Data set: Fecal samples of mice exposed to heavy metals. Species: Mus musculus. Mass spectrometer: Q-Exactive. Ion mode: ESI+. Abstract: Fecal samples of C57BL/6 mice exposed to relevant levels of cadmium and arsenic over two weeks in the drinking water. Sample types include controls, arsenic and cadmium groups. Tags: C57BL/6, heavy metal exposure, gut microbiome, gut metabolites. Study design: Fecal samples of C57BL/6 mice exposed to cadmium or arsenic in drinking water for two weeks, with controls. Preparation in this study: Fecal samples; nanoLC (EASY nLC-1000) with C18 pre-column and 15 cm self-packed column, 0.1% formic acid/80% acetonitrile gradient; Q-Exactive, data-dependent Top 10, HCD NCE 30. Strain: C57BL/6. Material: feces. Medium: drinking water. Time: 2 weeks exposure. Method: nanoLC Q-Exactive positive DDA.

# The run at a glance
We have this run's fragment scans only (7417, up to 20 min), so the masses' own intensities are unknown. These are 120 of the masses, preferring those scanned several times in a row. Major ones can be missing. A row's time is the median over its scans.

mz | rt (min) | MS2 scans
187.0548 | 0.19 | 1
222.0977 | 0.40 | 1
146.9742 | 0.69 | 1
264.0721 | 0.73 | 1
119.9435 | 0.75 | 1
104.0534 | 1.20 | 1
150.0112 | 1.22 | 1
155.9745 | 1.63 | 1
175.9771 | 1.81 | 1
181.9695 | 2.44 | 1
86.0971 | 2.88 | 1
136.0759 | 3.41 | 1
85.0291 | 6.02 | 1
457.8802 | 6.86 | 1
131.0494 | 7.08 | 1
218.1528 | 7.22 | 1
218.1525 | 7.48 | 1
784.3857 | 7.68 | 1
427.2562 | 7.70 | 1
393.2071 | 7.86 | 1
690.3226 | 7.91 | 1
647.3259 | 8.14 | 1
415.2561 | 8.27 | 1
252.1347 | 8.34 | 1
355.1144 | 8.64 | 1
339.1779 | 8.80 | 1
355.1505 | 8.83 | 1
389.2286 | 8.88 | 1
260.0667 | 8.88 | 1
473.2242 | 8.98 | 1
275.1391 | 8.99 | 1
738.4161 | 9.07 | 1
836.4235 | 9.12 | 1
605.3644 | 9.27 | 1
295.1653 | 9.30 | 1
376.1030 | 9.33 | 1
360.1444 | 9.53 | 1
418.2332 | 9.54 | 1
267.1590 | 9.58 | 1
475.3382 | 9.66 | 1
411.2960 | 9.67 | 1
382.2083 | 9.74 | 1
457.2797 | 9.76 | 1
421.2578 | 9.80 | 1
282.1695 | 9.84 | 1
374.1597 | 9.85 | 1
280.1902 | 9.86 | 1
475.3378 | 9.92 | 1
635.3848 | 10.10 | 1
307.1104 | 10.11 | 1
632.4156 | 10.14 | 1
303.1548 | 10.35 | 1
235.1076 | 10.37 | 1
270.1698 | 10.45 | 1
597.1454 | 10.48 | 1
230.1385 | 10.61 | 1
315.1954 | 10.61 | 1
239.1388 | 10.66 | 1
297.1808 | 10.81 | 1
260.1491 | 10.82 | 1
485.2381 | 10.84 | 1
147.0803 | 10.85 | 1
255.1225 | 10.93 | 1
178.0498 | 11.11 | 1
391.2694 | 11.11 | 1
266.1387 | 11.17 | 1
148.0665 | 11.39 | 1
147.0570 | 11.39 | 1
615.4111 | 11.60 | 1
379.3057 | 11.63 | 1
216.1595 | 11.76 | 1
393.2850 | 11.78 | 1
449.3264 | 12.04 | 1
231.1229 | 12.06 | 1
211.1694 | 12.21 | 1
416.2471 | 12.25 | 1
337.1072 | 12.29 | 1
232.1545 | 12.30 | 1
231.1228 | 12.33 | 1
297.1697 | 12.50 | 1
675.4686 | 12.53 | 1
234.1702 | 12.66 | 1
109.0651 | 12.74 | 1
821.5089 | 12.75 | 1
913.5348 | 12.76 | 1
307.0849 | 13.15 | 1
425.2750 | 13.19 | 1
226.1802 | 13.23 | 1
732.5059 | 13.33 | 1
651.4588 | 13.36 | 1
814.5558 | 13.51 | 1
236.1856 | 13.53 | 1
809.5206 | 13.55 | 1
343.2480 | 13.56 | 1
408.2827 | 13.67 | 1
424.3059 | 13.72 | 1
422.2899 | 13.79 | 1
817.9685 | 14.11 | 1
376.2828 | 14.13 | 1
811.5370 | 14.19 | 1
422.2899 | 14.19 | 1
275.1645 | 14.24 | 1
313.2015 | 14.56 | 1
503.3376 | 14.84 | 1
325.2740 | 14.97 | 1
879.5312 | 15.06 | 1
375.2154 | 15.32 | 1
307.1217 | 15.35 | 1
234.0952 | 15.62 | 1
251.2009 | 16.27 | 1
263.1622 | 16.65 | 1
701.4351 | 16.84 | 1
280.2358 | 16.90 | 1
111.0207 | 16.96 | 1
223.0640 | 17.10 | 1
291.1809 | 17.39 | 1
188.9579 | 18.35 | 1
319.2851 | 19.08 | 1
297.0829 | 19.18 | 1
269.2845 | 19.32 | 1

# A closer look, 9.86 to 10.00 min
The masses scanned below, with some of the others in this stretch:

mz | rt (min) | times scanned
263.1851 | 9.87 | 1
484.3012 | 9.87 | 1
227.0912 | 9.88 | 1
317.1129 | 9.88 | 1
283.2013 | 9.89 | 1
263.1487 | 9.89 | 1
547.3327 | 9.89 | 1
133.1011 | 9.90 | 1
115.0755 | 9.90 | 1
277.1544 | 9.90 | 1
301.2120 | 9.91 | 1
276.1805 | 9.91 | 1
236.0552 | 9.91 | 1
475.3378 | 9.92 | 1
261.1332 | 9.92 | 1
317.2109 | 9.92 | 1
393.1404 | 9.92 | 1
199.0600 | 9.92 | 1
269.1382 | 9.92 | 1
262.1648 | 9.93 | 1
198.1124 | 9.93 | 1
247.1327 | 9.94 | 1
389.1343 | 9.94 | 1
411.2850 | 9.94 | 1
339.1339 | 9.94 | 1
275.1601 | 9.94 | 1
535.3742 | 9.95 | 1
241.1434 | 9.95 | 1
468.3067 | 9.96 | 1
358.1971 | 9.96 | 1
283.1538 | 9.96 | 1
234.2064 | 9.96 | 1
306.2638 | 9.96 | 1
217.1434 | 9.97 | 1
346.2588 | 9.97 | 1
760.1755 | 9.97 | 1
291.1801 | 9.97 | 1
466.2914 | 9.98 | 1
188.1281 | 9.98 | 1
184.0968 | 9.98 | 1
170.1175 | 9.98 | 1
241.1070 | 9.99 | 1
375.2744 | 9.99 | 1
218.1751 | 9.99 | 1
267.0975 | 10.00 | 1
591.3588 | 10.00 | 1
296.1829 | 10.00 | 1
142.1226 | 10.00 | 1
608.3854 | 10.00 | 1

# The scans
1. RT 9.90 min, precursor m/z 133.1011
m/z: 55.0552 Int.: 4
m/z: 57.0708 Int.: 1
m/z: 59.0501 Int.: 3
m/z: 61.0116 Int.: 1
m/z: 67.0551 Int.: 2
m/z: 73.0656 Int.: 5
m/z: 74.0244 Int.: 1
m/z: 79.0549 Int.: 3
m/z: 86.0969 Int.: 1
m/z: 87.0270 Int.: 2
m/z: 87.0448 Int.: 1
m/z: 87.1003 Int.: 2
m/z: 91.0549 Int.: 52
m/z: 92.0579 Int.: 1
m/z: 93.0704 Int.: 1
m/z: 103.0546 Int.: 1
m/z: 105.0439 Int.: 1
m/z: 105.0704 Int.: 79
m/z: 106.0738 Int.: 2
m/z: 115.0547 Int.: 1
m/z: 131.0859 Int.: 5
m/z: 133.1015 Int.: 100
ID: Composition C10H13+; not identified further.
Assigned peaks: 133.1015: C10H13+ (precursor); 105.0704: C8H9+; 91.0549: C7H7+; 55.0552: C4H7+

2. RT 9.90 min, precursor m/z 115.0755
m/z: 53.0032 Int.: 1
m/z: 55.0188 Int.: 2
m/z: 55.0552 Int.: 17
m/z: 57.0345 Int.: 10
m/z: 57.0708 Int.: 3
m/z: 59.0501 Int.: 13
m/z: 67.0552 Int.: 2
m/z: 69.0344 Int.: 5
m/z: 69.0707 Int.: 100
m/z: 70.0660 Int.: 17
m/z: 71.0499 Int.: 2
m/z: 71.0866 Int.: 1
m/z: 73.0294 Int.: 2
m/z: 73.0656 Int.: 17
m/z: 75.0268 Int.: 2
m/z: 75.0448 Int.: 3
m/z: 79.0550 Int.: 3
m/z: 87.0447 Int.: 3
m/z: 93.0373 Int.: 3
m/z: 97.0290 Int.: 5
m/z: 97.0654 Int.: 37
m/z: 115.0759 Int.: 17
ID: C6H11O2+ fits the precursor's mass; [M+H]+ of C6H10O2. Structure not assigned.
Assigned peaks: 115.0759: C6H11O2+ (precursor); 97.0654: C6H9O+; 73.0656: C4H9O+; 69.0707: C5H9+; 69.0344: C4H5O+; 59.0501: C3H7O+; 57.0345: C3H5O+; 55.0552: C4H7+

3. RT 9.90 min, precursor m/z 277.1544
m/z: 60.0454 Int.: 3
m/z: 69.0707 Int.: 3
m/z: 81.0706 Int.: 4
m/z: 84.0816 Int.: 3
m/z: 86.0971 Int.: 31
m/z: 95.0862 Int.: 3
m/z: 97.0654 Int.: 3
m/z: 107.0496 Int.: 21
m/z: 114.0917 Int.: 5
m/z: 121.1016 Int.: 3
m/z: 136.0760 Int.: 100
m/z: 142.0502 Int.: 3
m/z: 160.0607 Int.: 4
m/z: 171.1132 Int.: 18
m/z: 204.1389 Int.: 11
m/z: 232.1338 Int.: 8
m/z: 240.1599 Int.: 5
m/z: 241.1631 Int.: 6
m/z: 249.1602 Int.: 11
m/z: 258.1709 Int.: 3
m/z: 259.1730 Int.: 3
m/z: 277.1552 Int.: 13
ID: Tentative: Cyclo(Tyr-Leu) (C15H20N2O3, [M+H]+), CC(C)CC1NC(=O)C(Cc2ccc(O)cc2)NC1=O, or a close isomer. Class: Organic acids and derivatives / Carboxylic acids and derivatives.
Assigned peaks: 277.1552: C15H21N2O3+ (precursor); 249.1602: C14H21N2O2+; 232.1338: C14H18NO2+; 204.1389: C13H18NO+; 171.1132: C8H15N2O2+; 136.0760: C8H10NO+; 114.0917: C6H12NO+; 107.0496: C7H7O+; 86.0971: C5H12N+; 84.0816: C5H10N+; 81.0706: C6H9+; 69.0707: C5H9+

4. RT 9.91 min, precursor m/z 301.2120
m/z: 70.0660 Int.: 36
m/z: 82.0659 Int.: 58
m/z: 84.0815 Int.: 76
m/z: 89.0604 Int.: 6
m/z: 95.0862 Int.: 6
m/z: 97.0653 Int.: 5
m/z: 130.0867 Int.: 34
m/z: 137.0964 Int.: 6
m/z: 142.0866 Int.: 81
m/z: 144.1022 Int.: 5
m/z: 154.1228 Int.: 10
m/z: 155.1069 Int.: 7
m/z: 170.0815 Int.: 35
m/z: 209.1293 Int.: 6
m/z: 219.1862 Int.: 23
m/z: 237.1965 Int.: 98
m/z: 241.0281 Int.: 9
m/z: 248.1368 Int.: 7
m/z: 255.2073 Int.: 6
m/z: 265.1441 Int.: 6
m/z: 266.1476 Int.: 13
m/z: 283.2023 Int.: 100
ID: Best ion formula, uncertain: C15H29N2O4+. This scan alone may not settle the call.
Assigned peaks: 283.2023: C15H27N2O3+; 255.2073: C14H27N2O2+; 237.1965: C14H25N2O+; 219.1862: C14H23N2+; 170.0815: C8H12NO3+; 155.1069: C9H15O2+; 154.1228: C9H16NO+; 144.1022: C7H14NO2+; 142.0866: C7H12NO2+; 137.0964: C9H13O+; 130.0867: C6H12NO2+; 97.0653: C6H9O+; 95.0862: C7H11+; 84.0815: C5H10N+; 82.0659: C5H8N+; 70.0660: C4H8N+

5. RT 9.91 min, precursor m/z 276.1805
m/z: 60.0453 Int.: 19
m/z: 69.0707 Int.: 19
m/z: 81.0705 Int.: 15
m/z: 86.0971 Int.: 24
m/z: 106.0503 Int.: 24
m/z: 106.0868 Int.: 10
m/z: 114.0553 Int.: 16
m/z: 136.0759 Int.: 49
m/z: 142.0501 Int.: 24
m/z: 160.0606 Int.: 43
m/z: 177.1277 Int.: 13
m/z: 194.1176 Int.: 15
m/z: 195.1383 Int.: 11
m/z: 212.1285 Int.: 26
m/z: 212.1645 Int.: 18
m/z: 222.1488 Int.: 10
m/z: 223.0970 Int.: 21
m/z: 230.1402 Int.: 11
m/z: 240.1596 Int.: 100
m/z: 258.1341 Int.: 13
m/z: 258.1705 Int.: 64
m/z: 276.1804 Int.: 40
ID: Likely formula C13H25NO5 ([M+H]+, ion C13H26NO5+).
Assigned peaks: 276.1804: C13H26NO5+ (precursor); 258.1705: C13H24NO4+; 240.1596: C13H22NO3+; 230.1402: C11H20NO4+; 222.1488: C13H20NO2+; 212.1645: C12H22NO2+; 212.1285: C11H18NO3+; 195.1383: C12H19O2+; 194.1176: C11H16NO2+; 177.1277: C12H17O+; 160.0606: C6H10NO4+; 142.0501: C6H8NO3+; 136.0759: C8H10NO+; 114.0553: C5H8NO2+; 106.0868: C4H12NO2+; 106.0503: C3H8NO3+; 86.0971: C5H12N+; 81.0705: C6H9+; 69.0707: C5H9+; 60.0453: C2H6NO+

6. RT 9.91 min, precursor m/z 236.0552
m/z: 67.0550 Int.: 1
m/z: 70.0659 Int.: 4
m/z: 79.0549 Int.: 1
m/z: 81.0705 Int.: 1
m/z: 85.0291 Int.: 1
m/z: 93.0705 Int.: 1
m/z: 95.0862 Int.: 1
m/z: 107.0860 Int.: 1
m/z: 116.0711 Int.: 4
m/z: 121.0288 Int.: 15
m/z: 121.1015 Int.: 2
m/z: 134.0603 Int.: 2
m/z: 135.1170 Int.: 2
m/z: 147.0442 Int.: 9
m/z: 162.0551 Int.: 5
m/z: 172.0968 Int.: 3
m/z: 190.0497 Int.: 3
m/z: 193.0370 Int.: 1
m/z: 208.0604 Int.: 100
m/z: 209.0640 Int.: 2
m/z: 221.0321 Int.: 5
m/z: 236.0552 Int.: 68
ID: Likely formula C11H9NO5 ([M+H]+, ion C11H10NO5+). Class: Quinolines and derivatives.
Assigned peaks: 236.0552: C11H10NO5+ (precursor); 208.0604: C10H10NO4+; 162.0551: C9H8NO2+; 147.0442: C9H7O2+; 121.0288: C7H5O2+

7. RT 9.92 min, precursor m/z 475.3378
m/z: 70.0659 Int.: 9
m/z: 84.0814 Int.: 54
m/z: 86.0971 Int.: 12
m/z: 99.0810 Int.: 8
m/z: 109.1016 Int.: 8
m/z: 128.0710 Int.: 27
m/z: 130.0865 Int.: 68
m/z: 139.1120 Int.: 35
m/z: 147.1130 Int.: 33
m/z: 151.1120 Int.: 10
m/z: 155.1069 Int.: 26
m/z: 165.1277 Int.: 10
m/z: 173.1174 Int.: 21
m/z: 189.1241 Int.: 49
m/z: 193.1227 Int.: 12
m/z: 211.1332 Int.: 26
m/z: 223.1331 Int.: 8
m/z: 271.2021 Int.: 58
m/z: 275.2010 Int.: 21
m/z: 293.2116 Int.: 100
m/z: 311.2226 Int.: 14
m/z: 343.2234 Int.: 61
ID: Best ion formula, uncertain: C24H47N2O7+.
Assigned peaks: 343.2234: C17H31N2O5+; 311.2226: C18H31O4+; 271.2021: C14H27N2O3+; 223.1331: C13H19O3+; 211.1332: C12H19O3+; 193.1227: C12H17O2+; 189.1241: C8H17N2O3+; 173.1174: C9H17O3+; 165.1277: C11H17O+; 155.1069: C9H15O2+; 151.1120: C10H15O+; 147.1130: C6H15N2O2+; 139.1120: C9H15O+; 130.0865: C6H12NO2+; 128.0710: C6H10NO2+; 109.1016: C8H13+; 99.0810: C6H11O+; 86.0971: C5H12N+; 84.0814: C5H10N+; 70.0659: C4H8N+

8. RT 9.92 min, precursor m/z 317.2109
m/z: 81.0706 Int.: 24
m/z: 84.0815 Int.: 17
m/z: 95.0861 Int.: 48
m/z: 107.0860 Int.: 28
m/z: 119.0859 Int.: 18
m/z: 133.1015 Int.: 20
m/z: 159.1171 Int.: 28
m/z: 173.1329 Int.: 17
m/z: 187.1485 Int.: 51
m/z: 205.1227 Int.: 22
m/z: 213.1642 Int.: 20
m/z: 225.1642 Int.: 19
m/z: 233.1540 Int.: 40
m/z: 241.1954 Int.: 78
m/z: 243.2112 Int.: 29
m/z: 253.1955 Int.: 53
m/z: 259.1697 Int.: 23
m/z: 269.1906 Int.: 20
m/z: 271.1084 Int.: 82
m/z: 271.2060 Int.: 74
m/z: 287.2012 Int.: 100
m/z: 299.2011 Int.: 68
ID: Neutral losses: H2O to 299.2011, CH2O to 287.2012, CH2O2 to 271.2060, CH2O2 + H2O to 253.1955. By mass alone: 173.1329 C13H17+, 159.1171 C12H15+, 133.1015 C10H13+, 119.0859 C9H11+, 107.0860 C8H11+, 95.0861 C7H11+, 84.0815 C5H10N+, 81.0706 C6H9+. Commonly read as 84.0815 (lysine or pipecolate immonium), though other structures fit.

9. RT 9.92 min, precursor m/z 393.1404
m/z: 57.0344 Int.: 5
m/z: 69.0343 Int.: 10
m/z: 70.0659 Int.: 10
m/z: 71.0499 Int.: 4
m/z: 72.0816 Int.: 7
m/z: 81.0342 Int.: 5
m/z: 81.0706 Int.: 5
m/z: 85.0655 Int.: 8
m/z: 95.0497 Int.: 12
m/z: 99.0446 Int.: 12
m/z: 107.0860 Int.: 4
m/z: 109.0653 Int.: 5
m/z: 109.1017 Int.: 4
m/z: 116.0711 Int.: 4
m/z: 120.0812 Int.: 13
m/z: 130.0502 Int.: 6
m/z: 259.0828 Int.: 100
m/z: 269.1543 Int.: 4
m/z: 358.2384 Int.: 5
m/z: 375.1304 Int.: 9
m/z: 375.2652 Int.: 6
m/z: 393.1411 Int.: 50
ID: [M+H]+ of C17H20N4O7; a weak lead is COc1cc2c(cc1C)nc1c(=O)[nH]c(=O)nc-1n2CC(O)C(O)C(O)CO or something close to it. Class: Pteridines and derivatives.
Assigned peaks: 393.1411: C17H21N4O7+ (precursor); 375.1304: C17H19N4O6+; 130.0502: C5H8NO3+; 120.0812: C8H10N+; 116.0711: C5H10NO2+; 109.1017: C8H13+; 109.0653: C7H9O+; 99.0446: C5H7O2+; 95.0497: C6H7O+; 85.0655: C5H9O+; 81.0706: C6H9+; 81.0342: C5H5O+; 72.0816: C4H10N+; 71.0499: C4H7O+; 70.0659: C4H8N+; 69.0343: C4H5O+; 57.0344: C3H5O+

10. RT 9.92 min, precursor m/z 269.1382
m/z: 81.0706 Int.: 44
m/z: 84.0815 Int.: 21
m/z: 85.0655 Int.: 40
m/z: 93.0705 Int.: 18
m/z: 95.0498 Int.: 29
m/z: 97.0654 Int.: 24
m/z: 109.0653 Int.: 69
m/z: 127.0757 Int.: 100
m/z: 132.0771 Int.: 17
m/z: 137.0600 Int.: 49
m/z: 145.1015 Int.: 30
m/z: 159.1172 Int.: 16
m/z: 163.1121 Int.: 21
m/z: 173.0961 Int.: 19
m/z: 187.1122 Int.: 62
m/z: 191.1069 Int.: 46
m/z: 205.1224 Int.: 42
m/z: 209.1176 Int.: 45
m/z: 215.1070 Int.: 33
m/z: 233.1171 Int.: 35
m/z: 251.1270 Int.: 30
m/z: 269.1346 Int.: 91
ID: Neutral losses: 2 H2O to 233.1171, 3 H2O to 215.1070, C2H4O2 to 209.1176, CH2O2 + H2O to 205.1224. By mass alone: 159.1172 C12H15+, 145.1015 C11H13+, 93.0705 C7H9+, 85.0655 C5H9O+, 84.0815 C5H10N+, 81.0706 C6H9+. Commonly read as 84.0815 (lysine or pipecolate immonium), though other structures fit.

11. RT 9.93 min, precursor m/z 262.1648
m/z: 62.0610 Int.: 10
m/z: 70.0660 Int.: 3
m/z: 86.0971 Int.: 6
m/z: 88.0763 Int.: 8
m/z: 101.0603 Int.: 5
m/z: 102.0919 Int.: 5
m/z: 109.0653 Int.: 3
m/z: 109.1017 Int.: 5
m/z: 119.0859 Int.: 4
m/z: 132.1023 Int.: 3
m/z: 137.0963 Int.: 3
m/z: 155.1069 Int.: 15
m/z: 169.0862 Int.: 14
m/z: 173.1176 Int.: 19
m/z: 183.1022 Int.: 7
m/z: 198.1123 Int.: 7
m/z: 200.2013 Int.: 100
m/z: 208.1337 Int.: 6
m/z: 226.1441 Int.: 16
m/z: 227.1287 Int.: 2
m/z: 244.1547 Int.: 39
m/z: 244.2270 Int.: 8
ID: Best ion formula, uncertain: C12H24NO5+.
Assigned peaks: 244.1547: C12H22NO4+; 226.1441: C12H20NO3+; 208.1337: C12H18NO2+; 198.1123: C10H16NO3+; 183.1022: C10H15O3+; 173.1176: C9H17O3+; 169.0862: C9H13O3+; 155.1069: C9H15O2+; 109.1017: C8H13+; 102.0919: C5H12NO+; 101.0603: C5H9O2+; 88.0763: C4H10NO+; 86.0971: C5H12N+; 62.0610: C2H8NO+

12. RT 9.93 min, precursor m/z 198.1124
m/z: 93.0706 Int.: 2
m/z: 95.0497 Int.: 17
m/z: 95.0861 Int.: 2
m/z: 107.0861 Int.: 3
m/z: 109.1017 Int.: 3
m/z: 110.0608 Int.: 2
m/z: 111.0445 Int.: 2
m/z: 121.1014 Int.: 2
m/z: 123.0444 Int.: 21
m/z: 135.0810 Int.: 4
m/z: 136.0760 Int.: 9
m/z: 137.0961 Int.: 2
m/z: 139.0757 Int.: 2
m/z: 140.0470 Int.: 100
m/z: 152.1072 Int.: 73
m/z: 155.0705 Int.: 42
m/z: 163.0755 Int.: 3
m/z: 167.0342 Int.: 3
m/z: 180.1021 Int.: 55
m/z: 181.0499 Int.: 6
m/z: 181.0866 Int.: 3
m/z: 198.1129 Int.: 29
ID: Composition C10H16NO3+; not identified further.
Assigned peaks: 198.1129: C10H16NO3+ (precursor); 180.1021: C10H14NO2+; 155.0705: C8H11O3+; 152.1072: C9H14NO+; 140.0470: C7H8O3+•; 136.0760: C8H10NO+; 135.0810: C9H11O+; 123.0444: C7H7O2+; 95.0497: C6H7O+

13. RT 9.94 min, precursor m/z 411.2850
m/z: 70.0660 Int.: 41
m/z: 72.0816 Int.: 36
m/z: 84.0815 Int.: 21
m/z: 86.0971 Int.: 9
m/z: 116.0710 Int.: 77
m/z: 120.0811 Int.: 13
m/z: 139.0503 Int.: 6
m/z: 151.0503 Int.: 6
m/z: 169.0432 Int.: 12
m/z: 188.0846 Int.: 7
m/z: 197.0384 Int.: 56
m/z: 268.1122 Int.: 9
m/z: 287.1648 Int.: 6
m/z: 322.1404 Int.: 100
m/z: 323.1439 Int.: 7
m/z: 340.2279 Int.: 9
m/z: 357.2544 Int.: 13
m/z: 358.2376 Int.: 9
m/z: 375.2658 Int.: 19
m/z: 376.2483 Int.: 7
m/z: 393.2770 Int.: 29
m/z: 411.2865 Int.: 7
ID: Best ion formula, uncertain: C22H39N2O5+.
Assigned peaks: 411.2865: C22H39N2O5+ (precursor); 393.2770: C22H37N2O4+; 376.2483: C22H34NO4+; 375.2658: C22H35N2O3+; 358.2376: C22H32NO3+; 357.2544: C22H33N2O2+; 340.2279: C22H30NO2+; 151.0503: C7H7N2O2+; 139.0503: C6H7N2O2+; 120.0811: C8H10N+; 116.0710: C5H10NO2+; 86.0971: C5H12N+; 84.0815: C5H10N+; 72.0816: C4H10N+; 70.0660: C4H8N+

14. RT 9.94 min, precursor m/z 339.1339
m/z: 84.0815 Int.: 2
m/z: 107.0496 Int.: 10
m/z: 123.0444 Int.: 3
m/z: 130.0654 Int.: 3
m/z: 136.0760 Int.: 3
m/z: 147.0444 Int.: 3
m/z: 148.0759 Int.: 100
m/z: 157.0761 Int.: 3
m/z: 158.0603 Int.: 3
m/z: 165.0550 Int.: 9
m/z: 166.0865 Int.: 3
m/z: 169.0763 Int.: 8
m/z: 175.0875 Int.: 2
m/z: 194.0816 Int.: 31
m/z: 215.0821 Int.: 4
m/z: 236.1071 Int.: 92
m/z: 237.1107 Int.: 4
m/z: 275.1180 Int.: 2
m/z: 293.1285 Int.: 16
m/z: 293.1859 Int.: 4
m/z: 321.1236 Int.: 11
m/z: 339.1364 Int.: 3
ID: Likely formula C19H18N2O4 ([M+H]+, ion C19H19N2O4+). Class: Carboxylic acids and derivatives.
Candidates for C19H18N2O4 [M+H]+, with the chance of each: O=C(CNC(Cc1ccc(O)cc1)C(=O)O)c1c[nH]c2ccccc12 (in silico): 11%; not listed: 89%
Assigned peaks: 339.1364: C19H19N2O4+ (precursor); 321.1236: C19H17N2O3+; 293.1285: C18H17N2O2+; 236.1071: C16H14NO+; 215.0821: C12H11N2O2+; 194.0816: C10H12NO3+; 169.0763: C11H9N2+; 165.0550: C9H9O3+; 148.0759: C9H10NO+; 107.0496: C7H7O+

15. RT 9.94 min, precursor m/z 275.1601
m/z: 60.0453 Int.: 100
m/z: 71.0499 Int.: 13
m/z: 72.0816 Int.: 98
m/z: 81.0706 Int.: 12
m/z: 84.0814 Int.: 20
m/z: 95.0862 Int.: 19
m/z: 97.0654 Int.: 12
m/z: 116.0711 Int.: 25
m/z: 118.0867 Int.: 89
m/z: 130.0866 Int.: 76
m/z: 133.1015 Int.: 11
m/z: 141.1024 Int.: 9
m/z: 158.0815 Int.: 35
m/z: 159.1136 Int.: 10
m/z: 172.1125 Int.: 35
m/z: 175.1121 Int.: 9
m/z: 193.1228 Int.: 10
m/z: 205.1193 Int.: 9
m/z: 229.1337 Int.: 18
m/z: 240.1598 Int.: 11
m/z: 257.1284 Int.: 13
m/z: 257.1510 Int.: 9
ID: [M+H]+ of C12H22N2O5; a weak lead is CCCC(=O)NC(CO)C(=O)NC(C(=O)O)C(C)C or something close to it. Class: Carboxylic acids and derivatives.
Candidates for C12H22N2O5 [M+H]+, with the chance of each: CCCC(=O)NC(CO)C(=O)NC(C(=O)O)C(C)C: 35%; CC(C)C(=O)NC(CO)C(=O)NC(C(=O)O)C(C)C (in silico): 5%; not listed: 60%
Assigned peaks: 257.1510: C12H21N2O4+; 257.1284: C12H19NO5+•; 205.1193: C8H17N2O4+; 159.1136: C7H15N2O2+; 158.0815: C7H12NO3+; 141.1024: C7H13N2O+; 133.1015: C10H13+; 130.0866: C6H12NO2+; 118.0867: C5H12NO2+; 116.0711: C5H10NO2+; 97.0654: C6H9O+; 95.0862: C7H11+; 84.0814: C5H10N+; 81.0706: C6H9+; 72.0816: C4H10N+; 71.0499: C4H7O+; 60.0453: C2H6NO+

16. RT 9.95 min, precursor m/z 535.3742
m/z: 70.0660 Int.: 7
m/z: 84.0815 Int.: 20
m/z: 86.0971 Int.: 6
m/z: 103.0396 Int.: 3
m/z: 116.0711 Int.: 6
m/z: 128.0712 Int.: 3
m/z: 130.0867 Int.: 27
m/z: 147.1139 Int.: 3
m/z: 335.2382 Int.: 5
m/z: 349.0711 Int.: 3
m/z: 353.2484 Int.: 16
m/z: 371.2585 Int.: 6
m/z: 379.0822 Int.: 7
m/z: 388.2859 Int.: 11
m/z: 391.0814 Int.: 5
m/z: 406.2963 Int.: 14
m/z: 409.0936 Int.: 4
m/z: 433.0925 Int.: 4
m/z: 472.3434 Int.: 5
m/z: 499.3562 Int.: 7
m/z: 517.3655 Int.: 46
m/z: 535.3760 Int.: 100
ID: Likely formula C30H50N2O6 ([M+H]+, ion C30H51N2O6+). Class: Steroids and steroid derivatives.
Assigned peaks: 535.3760: C30H51N2O6+ (precursor); 517.3655: C30H49N2O5+; 499.3562: C30H47N2O4+; 472.3434: C29H46NO4+; 406.2963: C24H40NO4+; 388.2859: C24H38NO3+; 371.2585: C24H35O3+; 147.1139: C6H15N2O2+; 130.0867: C6H12NO2+; 128.0712: C6H10NO2+; 116.0711: C5H10NO2+; 103.0396: C4H7O3+; 86.0971: C5H12N+; 84.0815: C5H10N+; 70.0660: C4H8N+

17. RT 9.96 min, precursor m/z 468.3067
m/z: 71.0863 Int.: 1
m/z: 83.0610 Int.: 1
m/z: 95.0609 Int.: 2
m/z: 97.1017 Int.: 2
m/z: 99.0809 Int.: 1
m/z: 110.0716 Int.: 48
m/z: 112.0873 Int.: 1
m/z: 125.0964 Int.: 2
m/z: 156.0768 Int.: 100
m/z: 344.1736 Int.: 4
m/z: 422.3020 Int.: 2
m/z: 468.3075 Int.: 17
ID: Likely formula C24H41N3O6 ([M+H]+, ion C24H42N3O6+).
Assigned peaks: 468.3075: C24H42N3O6+ (precursor); 156.0768: C6H10N3O2+; 110.0716: C5H8N3+

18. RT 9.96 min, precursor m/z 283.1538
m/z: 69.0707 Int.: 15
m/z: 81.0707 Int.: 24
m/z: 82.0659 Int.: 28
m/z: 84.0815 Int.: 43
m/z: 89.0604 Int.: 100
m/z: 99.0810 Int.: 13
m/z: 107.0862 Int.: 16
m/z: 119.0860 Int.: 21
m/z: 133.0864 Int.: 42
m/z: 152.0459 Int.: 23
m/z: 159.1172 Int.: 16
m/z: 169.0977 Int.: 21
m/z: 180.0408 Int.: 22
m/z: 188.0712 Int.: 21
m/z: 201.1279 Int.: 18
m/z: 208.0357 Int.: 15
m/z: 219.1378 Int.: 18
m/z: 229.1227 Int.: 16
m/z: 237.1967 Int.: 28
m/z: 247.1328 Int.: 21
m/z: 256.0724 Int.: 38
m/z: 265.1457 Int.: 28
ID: Neutral losses: 2 H2O to 247.1328, 3 H2O to 229.1227, CH2O2 + H2O to 219.1378. By mass alone: 159.1172 C12H15+, 119.0860 C9H11+, 107.0862 C8H11+, 89.0604 C4H9O2+, 84.0815 C5H10N+, 82.0659 C5H8N+, 81.0707 C6H9+, 69.0707 C5H9+. Commonly read as 89.0604 (polyethylene glycol unit), 84.0815 (lysine or pipecolate immonium), though other structures fit.

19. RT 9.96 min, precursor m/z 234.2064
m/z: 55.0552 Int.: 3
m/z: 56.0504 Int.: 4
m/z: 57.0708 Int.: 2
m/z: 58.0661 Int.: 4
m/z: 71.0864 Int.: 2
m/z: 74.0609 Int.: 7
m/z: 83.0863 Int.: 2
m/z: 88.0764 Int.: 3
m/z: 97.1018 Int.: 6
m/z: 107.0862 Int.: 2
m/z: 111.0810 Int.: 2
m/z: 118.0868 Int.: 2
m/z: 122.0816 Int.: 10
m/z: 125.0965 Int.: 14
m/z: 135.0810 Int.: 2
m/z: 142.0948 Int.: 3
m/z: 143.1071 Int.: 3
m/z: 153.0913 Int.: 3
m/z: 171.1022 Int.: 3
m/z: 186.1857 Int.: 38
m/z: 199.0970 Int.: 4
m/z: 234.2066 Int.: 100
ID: Best ion formula, uncertain: C12H28NO3+.
Assigned peaks: 234.2066: C12H28NO3+ (precursor); 186.1857: C11H24NO+; 125.0965: C8H13O+; 122.0816: C4H12NO3+; 118.0868: C5H12NO2+; 111.0810: C7H11O+; 107.0862: C8H11+; 97.1018: C7H13+; 88.0764: C4H10NO+; 83.0863: C6H11+; 74.0609: C3H8NO+; 71.0864: C5H11+; 58.0661: C3H8N+; 57.0708: C4H9+; 56.0504: C3H6N+; 55.0552: C4H7+

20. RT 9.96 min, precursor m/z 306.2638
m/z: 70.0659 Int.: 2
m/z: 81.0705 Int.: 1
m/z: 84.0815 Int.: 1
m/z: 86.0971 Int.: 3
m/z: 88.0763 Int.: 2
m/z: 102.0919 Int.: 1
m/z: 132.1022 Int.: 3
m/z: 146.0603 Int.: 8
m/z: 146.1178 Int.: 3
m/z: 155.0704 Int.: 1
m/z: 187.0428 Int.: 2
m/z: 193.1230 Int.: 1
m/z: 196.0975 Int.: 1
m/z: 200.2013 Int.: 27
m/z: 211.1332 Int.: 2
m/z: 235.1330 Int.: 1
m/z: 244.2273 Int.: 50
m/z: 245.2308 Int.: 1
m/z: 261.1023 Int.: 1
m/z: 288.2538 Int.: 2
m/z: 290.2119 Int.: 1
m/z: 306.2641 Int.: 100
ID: [M+H]+ of C16H35NO4; best candidate, uncertain: 2-[2-[2-(2-hydroxyethoxy)ethyl-octylamino]ethoxy]ethanol, CCCCCCCCN(CCOCCO)CCOCCO.
Candidates for C16H35NO4 [M+H]+, with the chance of each: 2-[2-[2-(2-hydroxyethoxy)ethyl-octylamino]ethoxy]ethanol, CCCCCCCCN(CCOCCO)CCOCCO: 57%; not listed: 43%
Assigned peaks: 306.2641: C16H36NO4+ (precursor); 288.2538: C16H34NO3+; 244.2273: C14H30NO2+; 200.2013: C12H26NO+; 146.1178: C7H16NO2+; 132.1022: C6H14NO2+; 86.0971: C5H12N+; 70.0659: C4H8N+

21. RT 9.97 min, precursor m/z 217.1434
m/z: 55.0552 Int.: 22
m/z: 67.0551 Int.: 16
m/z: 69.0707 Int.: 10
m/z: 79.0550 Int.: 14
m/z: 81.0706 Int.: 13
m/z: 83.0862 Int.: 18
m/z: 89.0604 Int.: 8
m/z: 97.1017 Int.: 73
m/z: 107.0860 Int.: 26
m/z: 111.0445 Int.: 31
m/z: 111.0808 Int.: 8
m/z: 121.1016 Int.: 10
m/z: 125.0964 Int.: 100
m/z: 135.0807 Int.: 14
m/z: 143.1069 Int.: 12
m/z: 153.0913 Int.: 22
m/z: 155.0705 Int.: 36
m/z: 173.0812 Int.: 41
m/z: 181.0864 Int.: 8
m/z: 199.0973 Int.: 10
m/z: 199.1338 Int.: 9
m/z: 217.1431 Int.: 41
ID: [M+H]+ of C11H20O4; a weak lead is 10-Methoxy-10-oxodecanoic acid, COC(=O)CCCCCCCCC(=O)O or something close to it.
Assigned peaks: 217.1431: C11H21O4+ (precursor); 199.1338: C11H19O3+; 173.0812: C8H13O4+; 155.0705: C8H11O3+; 153.0913: C9H13O2+; 143.1069: C8H15O2+; 135.0807: C9H11O+; 125.0964: C8H13O+; 121.1016: C9H13+; 111.0808: C7H11O+; 111.0445: C6H7O2+; 107.0860: C8H11+; 97.1017: C7H13+; 89.0604: C4H9O2+; 83.0862: C6H11+; 81.0706: C6H9+; 79.0550: C6H7+; 69.0707: C5H9+; 67.0551: C5H7+; 55.0552: C4H7+

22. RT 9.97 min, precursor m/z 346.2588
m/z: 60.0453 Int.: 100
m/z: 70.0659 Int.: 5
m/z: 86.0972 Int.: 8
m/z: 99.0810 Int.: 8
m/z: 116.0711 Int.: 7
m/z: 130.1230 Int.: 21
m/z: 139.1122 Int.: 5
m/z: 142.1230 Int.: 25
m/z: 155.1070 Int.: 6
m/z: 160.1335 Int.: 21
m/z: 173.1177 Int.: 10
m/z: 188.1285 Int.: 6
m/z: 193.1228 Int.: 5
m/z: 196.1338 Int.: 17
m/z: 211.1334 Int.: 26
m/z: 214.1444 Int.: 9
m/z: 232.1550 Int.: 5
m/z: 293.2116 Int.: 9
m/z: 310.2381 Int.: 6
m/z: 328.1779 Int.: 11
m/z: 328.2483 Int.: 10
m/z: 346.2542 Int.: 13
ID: Best ion formula, uncertain: C18H36NO5+. This scan alone may not settle the call.
Assigned peaks: 328.2483: C18H34NO4+; 310.2381: C18H32NO3+; 293.2116: C18H29O3+; 232.1550: C11H22NO4+; 214.1444: C11H20NO3+; 188.1285: C9H18NO3+; 173.1177: C9H17O3+; 160.1335: C8H18NO2+; 155.1070: C9H15O2+; 142.1230: C8H16NO+; 139.1122: C9H15O+; 130.1230: C7H16NO+; 116.0711: C5H10NO2+; 99.0810: C6H11O+; 86.0972: C5H12N+; 70.0659: C4H8N+; 60.0453: C2H6NO+

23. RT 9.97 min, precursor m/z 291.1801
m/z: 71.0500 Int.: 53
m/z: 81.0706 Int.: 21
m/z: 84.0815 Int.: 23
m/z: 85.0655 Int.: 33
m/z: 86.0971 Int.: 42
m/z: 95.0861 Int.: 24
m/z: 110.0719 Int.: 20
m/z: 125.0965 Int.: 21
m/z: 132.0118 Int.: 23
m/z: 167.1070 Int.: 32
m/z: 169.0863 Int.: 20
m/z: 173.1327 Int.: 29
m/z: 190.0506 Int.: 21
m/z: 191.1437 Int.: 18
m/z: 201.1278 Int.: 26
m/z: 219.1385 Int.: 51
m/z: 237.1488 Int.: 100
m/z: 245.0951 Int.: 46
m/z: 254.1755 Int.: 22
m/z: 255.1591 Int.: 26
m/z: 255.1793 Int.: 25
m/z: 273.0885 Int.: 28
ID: Neutral losses: 2 H2O to 255.1591, 3 H2O to 237.1488. By mass alone: 95.0861 C7H11+, 86.0971 C5H12N+, 85.0655 C5H9O+, 84.0815 C5H10N+, 81.0706 C6H9+, 71.0500 C4H7O+. Commonly read as 86.0971 (leucine or isoleucine immonium), 84.0815 (lysine or pipecolate immonium), though other structures fit.

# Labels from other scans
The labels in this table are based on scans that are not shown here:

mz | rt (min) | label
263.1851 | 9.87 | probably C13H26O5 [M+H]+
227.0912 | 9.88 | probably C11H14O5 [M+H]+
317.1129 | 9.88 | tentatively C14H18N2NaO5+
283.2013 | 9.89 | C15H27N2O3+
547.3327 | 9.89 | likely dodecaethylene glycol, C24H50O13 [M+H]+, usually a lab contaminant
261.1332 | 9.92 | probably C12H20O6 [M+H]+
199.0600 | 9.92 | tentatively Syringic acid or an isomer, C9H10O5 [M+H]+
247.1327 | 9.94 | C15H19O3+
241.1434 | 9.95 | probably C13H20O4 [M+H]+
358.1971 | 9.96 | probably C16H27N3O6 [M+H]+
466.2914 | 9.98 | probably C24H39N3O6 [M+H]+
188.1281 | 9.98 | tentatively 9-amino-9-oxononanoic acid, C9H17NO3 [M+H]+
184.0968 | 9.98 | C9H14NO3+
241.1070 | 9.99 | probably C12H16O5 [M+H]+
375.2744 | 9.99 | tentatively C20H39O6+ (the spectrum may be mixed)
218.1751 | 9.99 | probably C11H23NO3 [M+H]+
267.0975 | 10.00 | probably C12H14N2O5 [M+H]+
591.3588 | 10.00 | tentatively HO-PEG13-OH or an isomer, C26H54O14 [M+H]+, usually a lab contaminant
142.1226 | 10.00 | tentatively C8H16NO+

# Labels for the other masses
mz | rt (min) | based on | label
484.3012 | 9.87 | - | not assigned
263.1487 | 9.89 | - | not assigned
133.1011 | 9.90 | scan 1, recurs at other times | C10H13+ (perhaps background, or a peak's tail)
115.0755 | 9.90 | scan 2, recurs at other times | probably C6H10O2 [M+H]+ (perhaps background, or a peak's tail)
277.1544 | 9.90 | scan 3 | tentatively Cyclo(Tyr-Leu) or an isomer, C15H20N2O3 [M+H]+
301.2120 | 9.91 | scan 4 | tentatively C15H29N2O4+
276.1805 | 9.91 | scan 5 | probably C13H25NO5 [M+H]+
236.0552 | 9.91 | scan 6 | probably C11H9NO5 [M+H]+
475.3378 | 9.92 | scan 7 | tentatively C24H47N2O7+
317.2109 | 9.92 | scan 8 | not assigned
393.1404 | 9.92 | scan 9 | tentatively COc1cc2c(cc1C)nc1c(=O)[nH]c(=O)nc-1n2CC(O)C(O)C(O)CO or an isomer, C17H20N4O7 [M+H]+
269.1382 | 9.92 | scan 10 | not assigned
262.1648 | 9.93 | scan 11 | tentatively C12H24NO5+
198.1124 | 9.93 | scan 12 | C10H16NO3+
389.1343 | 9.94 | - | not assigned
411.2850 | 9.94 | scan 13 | tentatively C22H39N2O5+
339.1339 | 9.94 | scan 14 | probably C19H18N2O4 [M+H]+
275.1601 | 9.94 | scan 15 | tentatively CCCC(=O)NC(CO)C(=O)NC(C(=O)O)C(C)C or an isomer, C12H22N2O5 [M+H]+
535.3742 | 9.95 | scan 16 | probably C30H50N2O6 [M+H]+
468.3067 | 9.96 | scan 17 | probably C24H41N3O6 [M+H]+
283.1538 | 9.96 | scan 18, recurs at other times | not assigned (perhaps background, or a peak's tail)
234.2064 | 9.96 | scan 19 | tentatively C12H28NO3+
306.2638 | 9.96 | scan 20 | tentatively 2-[2-[2-(2-hydroxyethoxy)ethyl-octylamino]ethoxy]ethanol, C16H35NO4 [M+H]+, usually a lab contaminant
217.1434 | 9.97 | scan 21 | tentatively 10-Methoxy-10-oxodecanoic acid or an isomer, C11H20O4 [M+H]+, usually a lab contaminant
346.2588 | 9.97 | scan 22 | tentatively C18H36NO5+
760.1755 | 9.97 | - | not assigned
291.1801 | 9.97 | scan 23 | not assigned
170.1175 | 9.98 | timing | probably [M+H-H2O]+ of the molecule that gives 188.1281 (tentatively 9-amino-9-oxononanoic acid)
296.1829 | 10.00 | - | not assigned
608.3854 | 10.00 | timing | probably [M+NH4]+ of the molecule that gives 591.3588 (tentatively HO-PEG13-OH or an isomer), usually a lab contaminant

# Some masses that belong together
- At 9.98 min, 2 masses probably come from one molecule, tentatively 9-amino-9-oxononanoic acid (C9H17NO3): 188.1281 [M+H]+ and 170.1175 [M+H-H2O]+.
- At 10.00 min, 2 masses probably come from one molecule, tentatively HO-PEG13-OH or an isomer (C26H54O14), usually a lab contaminant: 591.3588 [M+H]+ and 608.3854 [M+NH4]+.